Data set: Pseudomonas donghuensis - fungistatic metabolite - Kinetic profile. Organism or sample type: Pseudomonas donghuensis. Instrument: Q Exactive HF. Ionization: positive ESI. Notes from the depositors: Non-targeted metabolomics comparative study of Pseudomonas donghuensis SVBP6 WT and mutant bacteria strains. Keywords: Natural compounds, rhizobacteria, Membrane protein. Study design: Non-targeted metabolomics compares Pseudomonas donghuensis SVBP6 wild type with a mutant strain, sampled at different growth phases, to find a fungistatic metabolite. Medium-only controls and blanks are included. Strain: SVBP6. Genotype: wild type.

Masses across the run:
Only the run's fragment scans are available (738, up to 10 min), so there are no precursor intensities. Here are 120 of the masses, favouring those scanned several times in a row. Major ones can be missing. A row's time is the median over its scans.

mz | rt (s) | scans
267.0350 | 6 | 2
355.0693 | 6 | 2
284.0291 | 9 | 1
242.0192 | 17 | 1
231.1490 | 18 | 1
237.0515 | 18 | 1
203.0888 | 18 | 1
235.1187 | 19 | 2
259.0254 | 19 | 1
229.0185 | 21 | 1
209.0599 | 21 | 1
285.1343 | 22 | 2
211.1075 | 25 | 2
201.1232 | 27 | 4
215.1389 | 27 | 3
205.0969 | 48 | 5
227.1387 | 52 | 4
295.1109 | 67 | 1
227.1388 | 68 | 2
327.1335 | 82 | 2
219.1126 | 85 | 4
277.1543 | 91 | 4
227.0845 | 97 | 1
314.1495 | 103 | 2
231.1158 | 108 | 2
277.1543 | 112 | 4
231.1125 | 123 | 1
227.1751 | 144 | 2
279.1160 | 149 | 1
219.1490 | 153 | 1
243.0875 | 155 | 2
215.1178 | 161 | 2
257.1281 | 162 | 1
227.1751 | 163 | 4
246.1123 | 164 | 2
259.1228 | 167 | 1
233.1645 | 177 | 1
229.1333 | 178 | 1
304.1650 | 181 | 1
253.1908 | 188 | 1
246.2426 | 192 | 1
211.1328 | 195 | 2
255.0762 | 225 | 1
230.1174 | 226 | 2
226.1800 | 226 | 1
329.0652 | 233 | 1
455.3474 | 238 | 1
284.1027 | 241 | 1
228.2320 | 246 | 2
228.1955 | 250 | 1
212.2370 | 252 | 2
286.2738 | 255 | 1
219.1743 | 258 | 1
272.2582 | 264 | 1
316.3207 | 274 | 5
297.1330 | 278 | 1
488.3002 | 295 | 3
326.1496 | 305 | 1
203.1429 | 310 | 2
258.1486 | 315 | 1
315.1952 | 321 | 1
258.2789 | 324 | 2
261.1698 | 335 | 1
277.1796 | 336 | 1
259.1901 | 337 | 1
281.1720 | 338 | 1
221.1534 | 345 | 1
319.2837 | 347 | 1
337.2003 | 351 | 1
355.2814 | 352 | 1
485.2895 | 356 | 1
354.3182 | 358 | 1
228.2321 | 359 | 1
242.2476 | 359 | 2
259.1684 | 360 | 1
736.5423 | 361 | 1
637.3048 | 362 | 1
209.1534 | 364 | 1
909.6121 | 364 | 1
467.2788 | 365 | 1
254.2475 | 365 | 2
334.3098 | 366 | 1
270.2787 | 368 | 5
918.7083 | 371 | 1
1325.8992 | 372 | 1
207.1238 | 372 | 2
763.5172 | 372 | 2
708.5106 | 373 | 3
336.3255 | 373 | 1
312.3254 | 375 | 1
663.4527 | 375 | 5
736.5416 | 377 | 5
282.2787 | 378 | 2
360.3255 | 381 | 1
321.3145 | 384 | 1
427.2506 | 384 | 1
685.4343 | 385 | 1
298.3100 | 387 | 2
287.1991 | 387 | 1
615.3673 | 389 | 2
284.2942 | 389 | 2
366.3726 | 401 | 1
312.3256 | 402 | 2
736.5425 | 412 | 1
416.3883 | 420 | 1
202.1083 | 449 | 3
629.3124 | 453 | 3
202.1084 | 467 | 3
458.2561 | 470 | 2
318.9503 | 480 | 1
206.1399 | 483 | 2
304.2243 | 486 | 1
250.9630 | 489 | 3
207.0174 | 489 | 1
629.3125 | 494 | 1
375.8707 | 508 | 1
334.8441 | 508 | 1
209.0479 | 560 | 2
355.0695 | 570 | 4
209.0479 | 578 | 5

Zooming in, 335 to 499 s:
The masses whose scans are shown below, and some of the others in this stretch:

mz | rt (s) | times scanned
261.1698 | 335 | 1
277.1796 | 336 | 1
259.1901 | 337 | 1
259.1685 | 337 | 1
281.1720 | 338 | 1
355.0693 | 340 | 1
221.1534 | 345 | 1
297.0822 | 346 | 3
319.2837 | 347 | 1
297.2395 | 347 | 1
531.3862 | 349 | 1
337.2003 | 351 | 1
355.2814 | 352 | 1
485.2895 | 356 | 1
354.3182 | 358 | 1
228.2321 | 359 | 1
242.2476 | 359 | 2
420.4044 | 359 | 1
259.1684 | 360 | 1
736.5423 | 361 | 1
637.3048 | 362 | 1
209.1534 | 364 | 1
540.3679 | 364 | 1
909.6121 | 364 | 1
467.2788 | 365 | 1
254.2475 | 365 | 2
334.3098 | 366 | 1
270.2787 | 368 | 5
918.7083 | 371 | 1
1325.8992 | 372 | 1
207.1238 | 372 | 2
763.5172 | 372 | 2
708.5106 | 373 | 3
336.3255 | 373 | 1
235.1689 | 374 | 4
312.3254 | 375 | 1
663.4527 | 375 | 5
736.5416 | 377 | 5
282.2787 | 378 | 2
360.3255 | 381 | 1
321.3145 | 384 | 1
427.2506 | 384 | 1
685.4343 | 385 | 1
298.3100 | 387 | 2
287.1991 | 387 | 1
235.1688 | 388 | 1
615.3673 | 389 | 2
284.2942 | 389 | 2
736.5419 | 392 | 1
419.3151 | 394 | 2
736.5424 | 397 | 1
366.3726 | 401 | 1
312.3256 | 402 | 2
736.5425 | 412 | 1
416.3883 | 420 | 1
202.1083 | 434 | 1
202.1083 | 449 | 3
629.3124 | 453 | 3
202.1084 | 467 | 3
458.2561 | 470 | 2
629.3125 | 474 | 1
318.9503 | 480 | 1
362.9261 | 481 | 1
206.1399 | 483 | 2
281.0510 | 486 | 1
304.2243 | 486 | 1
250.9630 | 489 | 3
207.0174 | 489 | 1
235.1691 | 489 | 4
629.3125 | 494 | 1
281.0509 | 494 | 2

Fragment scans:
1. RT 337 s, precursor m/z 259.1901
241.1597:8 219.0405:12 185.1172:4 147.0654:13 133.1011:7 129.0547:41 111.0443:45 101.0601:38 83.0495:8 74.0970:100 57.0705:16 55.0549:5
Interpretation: Ion formula C14H27O4+; adduct and structure open.
Fragment ions:
55.0549 = C4H7+
57.0705 = C4H9+
83.0495 = C5H7O+
101.0601 = C5H9O2+
111.0443 = C6H7O2+
129.0547 = C6H9O3+
133.1011 = C10H13+
147.0654 = C6H11O4+
185.1172 = C10H17O3+ (loss of C4H10O)

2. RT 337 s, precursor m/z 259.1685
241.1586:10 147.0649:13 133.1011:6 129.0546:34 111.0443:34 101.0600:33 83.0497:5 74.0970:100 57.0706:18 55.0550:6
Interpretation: Tentative composition C17H23O2+. This ion alone may not settle the call. Much of the strong signal is not assigned to this ion.

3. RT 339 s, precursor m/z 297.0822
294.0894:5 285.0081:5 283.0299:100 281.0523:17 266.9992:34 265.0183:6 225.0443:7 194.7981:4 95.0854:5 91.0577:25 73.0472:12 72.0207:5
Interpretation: Likely iron adduct ion: FeC10H25O4S+.

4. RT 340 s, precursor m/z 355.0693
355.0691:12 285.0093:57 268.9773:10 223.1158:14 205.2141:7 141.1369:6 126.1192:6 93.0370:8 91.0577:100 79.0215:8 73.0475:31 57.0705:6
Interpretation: Reads as siloxane background ion.

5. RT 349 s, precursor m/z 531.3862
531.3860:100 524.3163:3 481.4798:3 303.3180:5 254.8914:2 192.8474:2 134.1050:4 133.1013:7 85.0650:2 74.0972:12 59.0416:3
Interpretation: Ion formula C27H56NaO8+; adduct and structure open. This ion alone may not settle the call.

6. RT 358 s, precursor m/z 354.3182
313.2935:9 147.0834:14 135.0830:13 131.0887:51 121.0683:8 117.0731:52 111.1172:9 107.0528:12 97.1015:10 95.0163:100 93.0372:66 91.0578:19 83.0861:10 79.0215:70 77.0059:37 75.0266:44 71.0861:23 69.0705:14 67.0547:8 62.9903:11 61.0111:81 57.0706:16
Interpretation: By mass alone: 111.1172 C8H15+, 97.1015 C7H13+, 67.0547 C5H7+. No confident formula. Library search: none.

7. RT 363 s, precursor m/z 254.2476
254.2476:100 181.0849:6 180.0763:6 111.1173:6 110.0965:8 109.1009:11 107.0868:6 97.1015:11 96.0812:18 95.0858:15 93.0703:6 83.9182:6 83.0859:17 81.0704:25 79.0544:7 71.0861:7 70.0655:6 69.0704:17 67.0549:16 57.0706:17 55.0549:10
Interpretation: Likely formula C16H31NO ([M+H]+, ion C16H32NO+).
Fragment ions:
55.0549 = C4H7+
57.0706 = C4H9+
67.0549 = C5H7+
69.0704 = C5H9+
70.0655 = C4H8N+
71.0861 = C5H11+
79.0544 = C6H7+
81.0704 = C6H9+
83.0859 = C6H11+
93.0703 = C7H9+
95.0858 = C7H11+
96.0812 = C6H10N+
97.1015 = C7H13+
109.1009 = C8H13+
110.0965 = C7H12N+
111.1173 = C8H15+
254.2476 = precursor

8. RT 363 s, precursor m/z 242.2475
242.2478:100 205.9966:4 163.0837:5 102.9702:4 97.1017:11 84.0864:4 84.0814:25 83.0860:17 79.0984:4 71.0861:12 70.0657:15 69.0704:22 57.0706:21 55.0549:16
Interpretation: Likely formula C15H31NO ([M+H]+, ion C15H32NO+).
Fragment ions:
55.0549 = C4H7+
57.0706 = C4H9+
69.0704 = C5H9+
70.0657 = C4H8N+
71.0861 = C5H11+
83.0860 = C6H11+
84.0814 = C5H10N+
97.1017 = C7H13+
242.2478 = precursor

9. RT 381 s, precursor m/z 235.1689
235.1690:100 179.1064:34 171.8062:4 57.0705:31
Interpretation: [M+H]+ of C15H22O2; probably 3,5-Ditert-butyl-4-hydroxybenzaldehyde, CC(C)(C)c1cc(C=O)cc(C(C)(C)C)c1O or a near isomer.
Fragment ions:
57.0705 = C4H9+
179.1064 = C11H15O2+ (loss of C4H8)
235.1690 = precursor
Candidates for C15H22O2 [M+H]+, with the chance of each:
0.48 3,5-Ditert-butyl-4-hydroxybenzaldehyde, CC(C)(C)c1cc(C=O)cc(C(C)(C)C)c1O
0.14 3,5-Di-tert-butylsalicylaldehyde, CC(C)(C)c1cc(C=O)c(O)c(C(C)(C)C)c1
0.38 something else

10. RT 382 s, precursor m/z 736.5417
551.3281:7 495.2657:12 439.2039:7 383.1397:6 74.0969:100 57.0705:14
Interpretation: By mass alone: 74.0969 C4H12N+. Candidate ion formulas, none certain: C46H75NO4P+ 0.17. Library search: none.

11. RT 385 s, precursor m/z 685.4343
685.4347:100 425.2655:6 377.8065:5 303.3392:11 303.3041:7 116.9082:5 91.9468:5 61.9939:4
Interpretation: Ion formula C42H63NaO4P+; adduct and structure open. This ion alone may not settle the call.

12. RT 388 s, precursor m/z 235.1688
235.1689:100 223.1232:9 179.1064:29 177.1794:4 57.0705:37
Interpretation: Tentatively 3,5-Ditert-butyl-4-hydroxybenzaldehyde, CC(C)(C)c1cc(C=O)cc(C(C)(C)C)c1O or a related isomer (C15H22O2, [M+H]+).
Fragment ions:
57.0705 = C4H9+
179.1064 = C11H15O2+ (loss of C4H8)
235.1689 = precursor
Candidates for C15H22O2 [M+H]+, with the chance of each:
0.41 3,5-Ditert-butyl-4-hydroxybenzaldehyde, CC(C)(C)c1cc(C=O)cc(C(C)(C)C)c1O
0.08 3,5-Di-tert-butylsalicylaldehyde, CC(C)(C)c1cc(C=O)c(O)c(C(C)(C)C)c1
0.03 2-methylpropyl 4-tert-butylbenzoate, CC(C)COC(=O)c1ccc(C(C)(C)C)cc1
0.48 something else

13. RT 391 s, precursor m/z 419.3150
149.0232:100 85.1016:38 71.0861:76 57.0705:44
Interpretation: Likely formula C26H42O4 ([M+H]+, ion C26H43O4+).
Fragment ions:
57.0705 = C4H9+
71.0861 = C5H11+
85.1016 = C6H13+
149.0232 = C8H5O3+

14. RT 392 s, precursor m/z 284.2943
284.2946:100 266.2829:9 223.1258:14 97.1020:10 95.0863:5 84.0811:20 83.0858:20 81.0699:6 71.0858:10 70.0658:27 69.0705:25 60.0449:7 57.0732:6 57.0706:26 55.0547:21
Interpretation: Likely formula C18H37NO ([M+H]+, ion C18H38NO+).
Fragment ions:
55.0547 = C4H7+
57.0706 = C4H9+
60.0449 = C2H6NO+
69.0705 = C5H9+
70.0658 = C4H8N+
71.0858 = C5H11+
81.0699 = C6H9+
83.0858 = C6H11+
84.0811 = C5H10N+
95.0863 = C7H11+
97.1020 = C7H13+
284.2946 = precursor
Candidates for C18H37NO [M+H]+, with the chance of each:
0.18 N-octadecylidenehydroxylamine, CCCCCCCCCCCCCCCCCC=NO
0.82 something else

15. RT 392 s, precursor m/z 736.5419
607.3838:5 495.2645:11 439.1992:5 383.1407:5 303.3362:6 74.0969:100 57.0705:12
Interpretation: By mass alone: 74.0969 C4H12N+. Candidate ion formulas, none certain: C46H75NO4P+ 0.12. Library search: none.

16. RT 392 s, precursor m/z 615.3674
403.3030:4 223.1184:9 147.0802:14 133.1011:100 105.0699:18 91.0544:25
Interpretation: By mass alone: 133.1011 C10H13+, 105.0699 C8H9+, 91.0544 C7H7+. Commonly read as 91.0544 (benzyl or tropylium), though other structures fit. No confident formula. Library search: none.

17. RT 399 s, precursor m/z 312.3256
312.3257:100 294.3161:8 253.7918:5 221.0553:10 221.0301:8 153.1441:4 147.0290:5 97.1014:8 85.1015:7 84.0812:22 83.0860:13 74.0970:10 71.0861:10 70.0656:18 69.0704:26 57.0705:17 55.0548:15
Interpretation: Likely formula C20H41NO ([M+H]+, ion C20H42NO+).
Fragment ions:
55.0548 = C4H7+
57.0705 = C4H9+
69.0704 = C5H9+
70.0656 = C4H8N+
71.0861 = C5H11+
74.0970 = C4H12N+
83.0860 = C6H11+
84.0812 = C5H10N+
85.1015 = C6H13+
97.1014 = C7H13+
294.3161 = C20H40N+ (loss of H2O)
312.3257 = precursor

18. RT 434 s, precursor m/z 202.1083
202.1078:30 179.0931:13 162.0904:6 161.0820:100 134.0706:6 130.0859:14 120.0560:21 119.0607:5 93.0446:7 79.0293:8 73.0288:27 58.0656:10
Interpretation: Tentative composition C10H12N5+. This spectrum alone may not be enough to confirm it.
Fragment ions:
58.0656 = C3H8N+
79.0293 = C4H3N2+
93.0446 = C5H5N2+
119.0607 = C7H7N2+ (loss of C3H5N3)
120.0560 = C6H6N3+ (loss of C4H6N2)
134.0706 = C7H8N3+ (loss of C3H4N2)
161.0820 = C8H9N4+ (loss of C2H3N)
202.1078 = precursor

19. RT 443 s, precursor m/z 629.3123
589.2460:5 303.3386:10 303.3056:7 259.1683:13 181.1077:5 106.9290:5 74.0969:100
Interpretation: By mass alone: 74.0969 C4H12N+. Candidate ion formulas, none certain: C34H44F3N4O2S+ 0.17. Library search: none.

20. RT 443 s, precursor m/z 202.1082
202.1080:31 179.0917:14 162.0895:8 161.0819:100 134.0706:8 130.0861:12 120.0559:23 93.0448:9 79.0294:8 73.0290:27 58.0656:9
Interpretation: Tentative composition C10H12N5+. This spectrum alone may not be enough to confirm it.
Fragment ions:
58.0656 = C3H8N+
79.0294 = C4H3N2+
93.0448 = C5H5N2+
120.0559 = C6H6N3+ (loss of C4H6N2)
134.0706 = C7H8N3+ (loss of C3H4N2)
161.0819 = C8H9N4+ (loss of C2H3N)
202.1080 = precursor

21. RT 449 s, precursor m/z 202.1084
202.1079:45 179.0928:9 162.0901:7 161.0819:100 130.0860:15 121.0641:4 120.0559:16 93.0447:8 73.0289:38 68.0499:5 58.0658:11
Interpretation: Tentative composition C10H12N5+. This spectrum alone may not be enough to confirm it.
Fragment ions:
58.0658 = C3H8N+
68.0499 = C4H6N+
93.0447 = C5H5N2+
120.0559 = C6H6N3+ (loss of C4H6N2)
161.0819 = C8H9N4+ (loss of C2H3N)
202.1079 = precursor

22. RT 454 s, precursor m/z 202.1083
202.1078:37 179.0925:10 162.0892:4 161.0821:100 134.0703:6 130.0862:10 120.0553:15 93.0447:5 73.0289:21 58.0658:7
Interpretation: Ion formula C10H12N5+; adduct and structure open. A better scan would help confirm this.
Fragment ions:
58.0658 = C3H8N+
93.0447 = C5H5N2+
120.0553 = C6H6N3+ (loss of C4H6N2)
134.0703 = C7H8N3+ (loss of C3H4N2)
161.0821 = C8H9N4+ (loss of C2H3N)
202.1078 = precursor

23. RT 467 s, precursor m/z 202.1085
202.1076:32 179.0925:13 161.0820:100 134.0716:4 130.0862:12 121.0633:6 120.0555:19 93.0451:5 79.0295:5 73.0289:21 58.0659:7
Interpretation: Ion formula C10H12N5+; adduct and structure open. A better scan would help confirm this.
Fragment ions:
58.0659 = C3H8N+
79.0295 = C4H3N2+
93.0451 = C5H5N2+
120.0555 = C6H6N3+ (loss of C4H6N2)
134.0716 = C7H8N3+ (loss of C3H4N2)
161.0820 = C8H9N4+ (loss of C2H3N)
202.1076 = precursor

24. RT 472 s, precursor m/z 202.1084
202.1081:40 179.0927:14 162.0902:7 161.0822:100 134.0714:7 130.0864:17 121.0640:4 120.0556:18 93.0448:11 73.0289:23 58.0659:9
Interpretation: Ion formula C10H12N5+; adduct and structure open. A better scan would help confirm this.
Fragment ions:
58.0659 = C3H8N+
93.0448 = C5H5N2+
120.0556 = C6H6N3+ (loss of C4H6N2)
134.0714 = C7H8N3+ (loss of C3H4N2)
161.0822 = C8H9N4+ (loss of C2H3N)
202.1081 = precursor

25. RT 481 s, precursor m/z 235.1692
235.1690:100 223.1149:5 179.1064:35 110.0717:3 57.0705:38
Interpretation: Tentatively 3,5-Ditert-butyl-4-hydroxybenzaldehyde, CC(C)(C)c1cc(C=O)cc(C(C)(C)C)c1O or a related isomer (C15H22O2, [M+H]+).
Fragment ions:
57.0705 = C4H9+
179.1064 = C11H15O2+ (loss of C4H8)
235.1690 = precursor
Candidates for C15H22O2 [M+H]+, with the chance of each:
0.48 3,5-Ditert-butyl-4-hydroxybenzaldehyde, CC(C)(C)c1cc(C=O)cc(C(C)(C)C)c1O
0.08 3,5-Di-tert-butylsalicylaldehyde, CC(C)(C)c1cc(C=O)c(O)c(C(C)(C)C)c1
0.44 something else

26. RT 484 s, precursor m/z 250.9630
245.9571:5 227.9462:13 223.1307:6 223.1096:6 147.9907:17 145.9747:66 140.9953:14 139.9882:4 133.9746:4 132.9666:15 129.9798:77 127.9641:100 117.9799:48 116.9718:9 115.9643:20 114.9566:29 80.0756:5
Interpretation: Reads as inorganic or metal-containing ion.

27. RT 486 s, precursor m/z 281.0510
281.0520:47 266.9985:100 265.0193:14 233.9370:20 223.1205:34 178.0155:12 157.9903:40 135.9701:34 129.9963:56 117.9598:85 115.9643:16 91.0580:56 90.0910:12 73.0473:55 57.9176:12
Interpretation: Reads as siloxane background ion. A better scan would help confirm this.

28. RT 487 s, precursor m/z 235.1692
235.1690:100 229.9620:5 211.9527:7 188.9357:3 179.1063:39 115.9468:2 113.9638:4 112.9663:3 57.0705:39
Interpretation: Tentatively 3,5-Ditert-butyl-4-hydroxybenzaldehyde, CC(C)(C)c1cc(C=O)cc(C(C)(C)C)c1O (C15H22O2, [M+H]+).
Fragment ions:
57.0705 = C4H9+
179.1063 = C11H15O2+ (loss of C4H8)
235.1690 = precursor
Candidates for C15H22O2 [M+H]+, with the chance of each:
0.53 3,5-Ditert-butyl-4-hydroxybenzaldehyde, CC(C)(C)c1cc(C=O)cc(C(C)(C)C)c1O
0.06 3,5-Di-tert-butylsalicylaldehyde, CC(C)(C)c1cc(C=O)c(O)c(C(C)(C)C)c1
0.41 something else

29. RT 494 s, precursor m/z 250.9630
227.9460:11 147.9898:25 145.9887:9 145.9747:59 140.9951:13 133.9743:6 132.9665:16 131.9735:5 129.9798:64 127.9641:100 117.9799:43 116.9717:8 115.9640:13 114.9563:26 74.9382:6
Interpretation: Reads as inorganic or metal-containing ion.

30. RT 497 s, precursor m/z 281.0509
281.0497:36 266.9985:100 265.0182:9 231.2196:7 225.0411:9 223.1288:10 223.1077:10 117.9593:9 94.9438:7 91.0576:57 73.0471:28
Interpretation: Reads as siloxane background ion.

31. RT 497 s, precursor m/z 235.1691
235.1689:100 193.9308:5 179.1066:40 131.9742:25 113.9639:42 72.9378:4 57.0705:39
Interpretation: Ion formula C15H23O2+; adduct and structure open.
Fragment ions:
57.0705 = C4H9+
179.1066 = C11H15O2+ (loss of C4H8)
235.1689 = precursor

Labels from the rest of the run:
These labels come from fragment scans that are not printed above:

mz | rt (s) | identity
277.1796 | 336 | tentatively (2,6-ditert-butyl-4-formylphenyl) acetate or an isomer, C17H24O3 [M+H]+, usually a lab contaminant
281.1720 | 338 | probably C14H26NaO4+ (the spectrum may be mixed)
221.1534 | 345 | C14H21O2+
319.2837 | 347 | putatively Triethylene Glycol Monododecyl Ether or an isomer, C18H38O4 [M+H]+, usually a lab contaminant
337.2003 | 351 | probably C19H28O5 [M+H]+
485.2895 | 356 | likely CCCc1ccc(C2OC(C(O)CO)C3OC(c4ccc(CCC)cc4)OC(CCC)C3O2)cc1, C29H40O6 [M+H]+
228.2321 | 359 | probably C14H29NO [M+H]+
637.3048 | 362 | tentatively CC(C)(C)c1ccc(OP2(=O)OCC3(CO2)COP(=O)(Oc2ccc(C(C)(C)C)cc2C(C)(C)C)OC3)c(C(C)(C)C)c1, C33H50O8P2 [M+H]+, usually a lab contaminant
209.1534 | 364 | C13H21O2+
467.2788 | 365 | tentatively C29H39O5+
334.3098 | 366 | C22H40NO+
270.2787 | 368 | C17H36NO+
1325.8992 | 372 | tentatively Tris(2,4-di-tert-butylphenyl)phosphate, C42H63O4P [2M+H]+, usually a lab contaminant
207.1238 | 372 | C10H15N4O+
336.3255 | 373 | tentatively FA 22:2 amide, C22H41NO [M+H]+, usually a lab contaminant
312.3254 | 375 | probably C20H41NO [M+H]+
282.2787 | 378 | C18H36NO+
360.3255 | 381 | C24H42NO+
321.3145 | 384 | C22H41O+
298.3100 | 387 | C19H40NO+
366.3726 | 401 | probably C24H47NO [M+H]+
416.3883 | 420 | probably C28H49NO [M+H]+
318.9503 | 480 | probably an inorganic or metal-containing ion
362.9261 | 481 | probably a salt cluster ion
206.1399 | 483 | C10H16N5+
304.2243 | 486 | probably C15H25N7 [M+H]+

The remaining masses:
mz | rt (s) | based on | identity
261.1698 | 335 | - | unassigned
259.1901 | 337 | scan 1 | C14H27O4+
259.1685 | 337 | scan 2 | tentatively C17H23O2+ (the spectrum may be mixed)
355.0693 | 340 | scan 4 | probably a siloxane background ion
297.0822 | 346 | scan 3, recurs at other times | probably an iron adduct ion (perhaps background, or a peak's tail)
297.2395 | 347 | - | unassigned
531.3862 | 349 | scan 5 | probably C27H56NaO8+
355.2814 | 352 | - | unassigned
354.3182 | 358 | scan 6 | unassigned
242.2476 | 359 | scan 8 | probably C15H31NO [M+H]+
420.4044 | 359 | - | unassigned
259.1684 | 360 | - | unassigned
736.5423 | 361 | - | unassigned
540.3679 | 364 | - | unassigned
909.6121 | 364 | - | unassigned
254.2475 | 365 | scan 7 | probably C16H31NO [M+H]+
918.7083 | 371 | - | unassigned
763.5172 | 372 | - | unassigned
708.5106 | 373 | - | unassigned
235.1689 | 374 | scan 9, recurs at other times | likely 3,5-Ditert-butyl-4-hydroxybenzaldehyde or an isomer, C15H22O2 [M+H]+, usually a lab contaminant (perhaps background, or a peak's tail)
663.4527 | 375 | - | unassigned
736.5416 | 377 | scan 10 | unassigned
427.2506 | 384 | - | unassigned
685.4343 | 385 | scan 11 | probably C42H63NaO4P+
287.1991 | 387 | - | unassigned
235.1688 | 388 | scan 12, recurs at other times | tentatively 3,5-Ditert-butyl-4-hydroxybenzaldehyde or an isomer, C15H22O2 [M+H]+, usually a lab contaminant (perhaps background, or a peak's tail)
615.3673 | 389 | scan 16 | unassigned
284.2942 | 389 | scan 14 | probably C18H37NO [M+H]+
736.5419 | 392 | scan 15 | unassigned
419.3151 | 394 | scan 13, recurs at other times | probably C26H42O4 [M+H]+ (perhaps background, or a peak's tail)
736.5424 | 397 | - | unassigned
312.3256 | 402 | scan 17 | probably C20H41NO [M+H]+
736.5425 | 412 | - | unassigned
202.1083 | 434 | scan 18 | tentatively C10H12N5+
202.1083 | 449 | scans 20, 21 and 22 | tentatively C10H12N5+
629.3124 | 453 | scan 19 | unassigned
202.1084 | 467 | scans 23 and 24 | probably C10H12N5+
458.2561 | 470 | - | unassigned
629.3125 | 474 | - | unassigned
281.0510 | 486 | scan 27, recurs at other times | probably a siloxane background ion (perhaps background, or a peak's tail)
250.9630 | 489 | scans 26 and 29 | probably an inorganic or metal-containing ion
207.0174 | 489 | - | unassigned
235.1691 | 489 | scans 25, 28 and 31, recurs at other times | tentatively 3,5-Ditert-butyl-4-hydroxybenzaldehyde or an isomer, C15H22O2 [M+H]+, usually a lab contaminant (perhaps background, or a peak's tail)
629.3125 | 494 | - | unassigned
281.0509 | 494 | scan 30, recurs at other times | probably a siloxane background ion (perhaps background, or a peak's tail)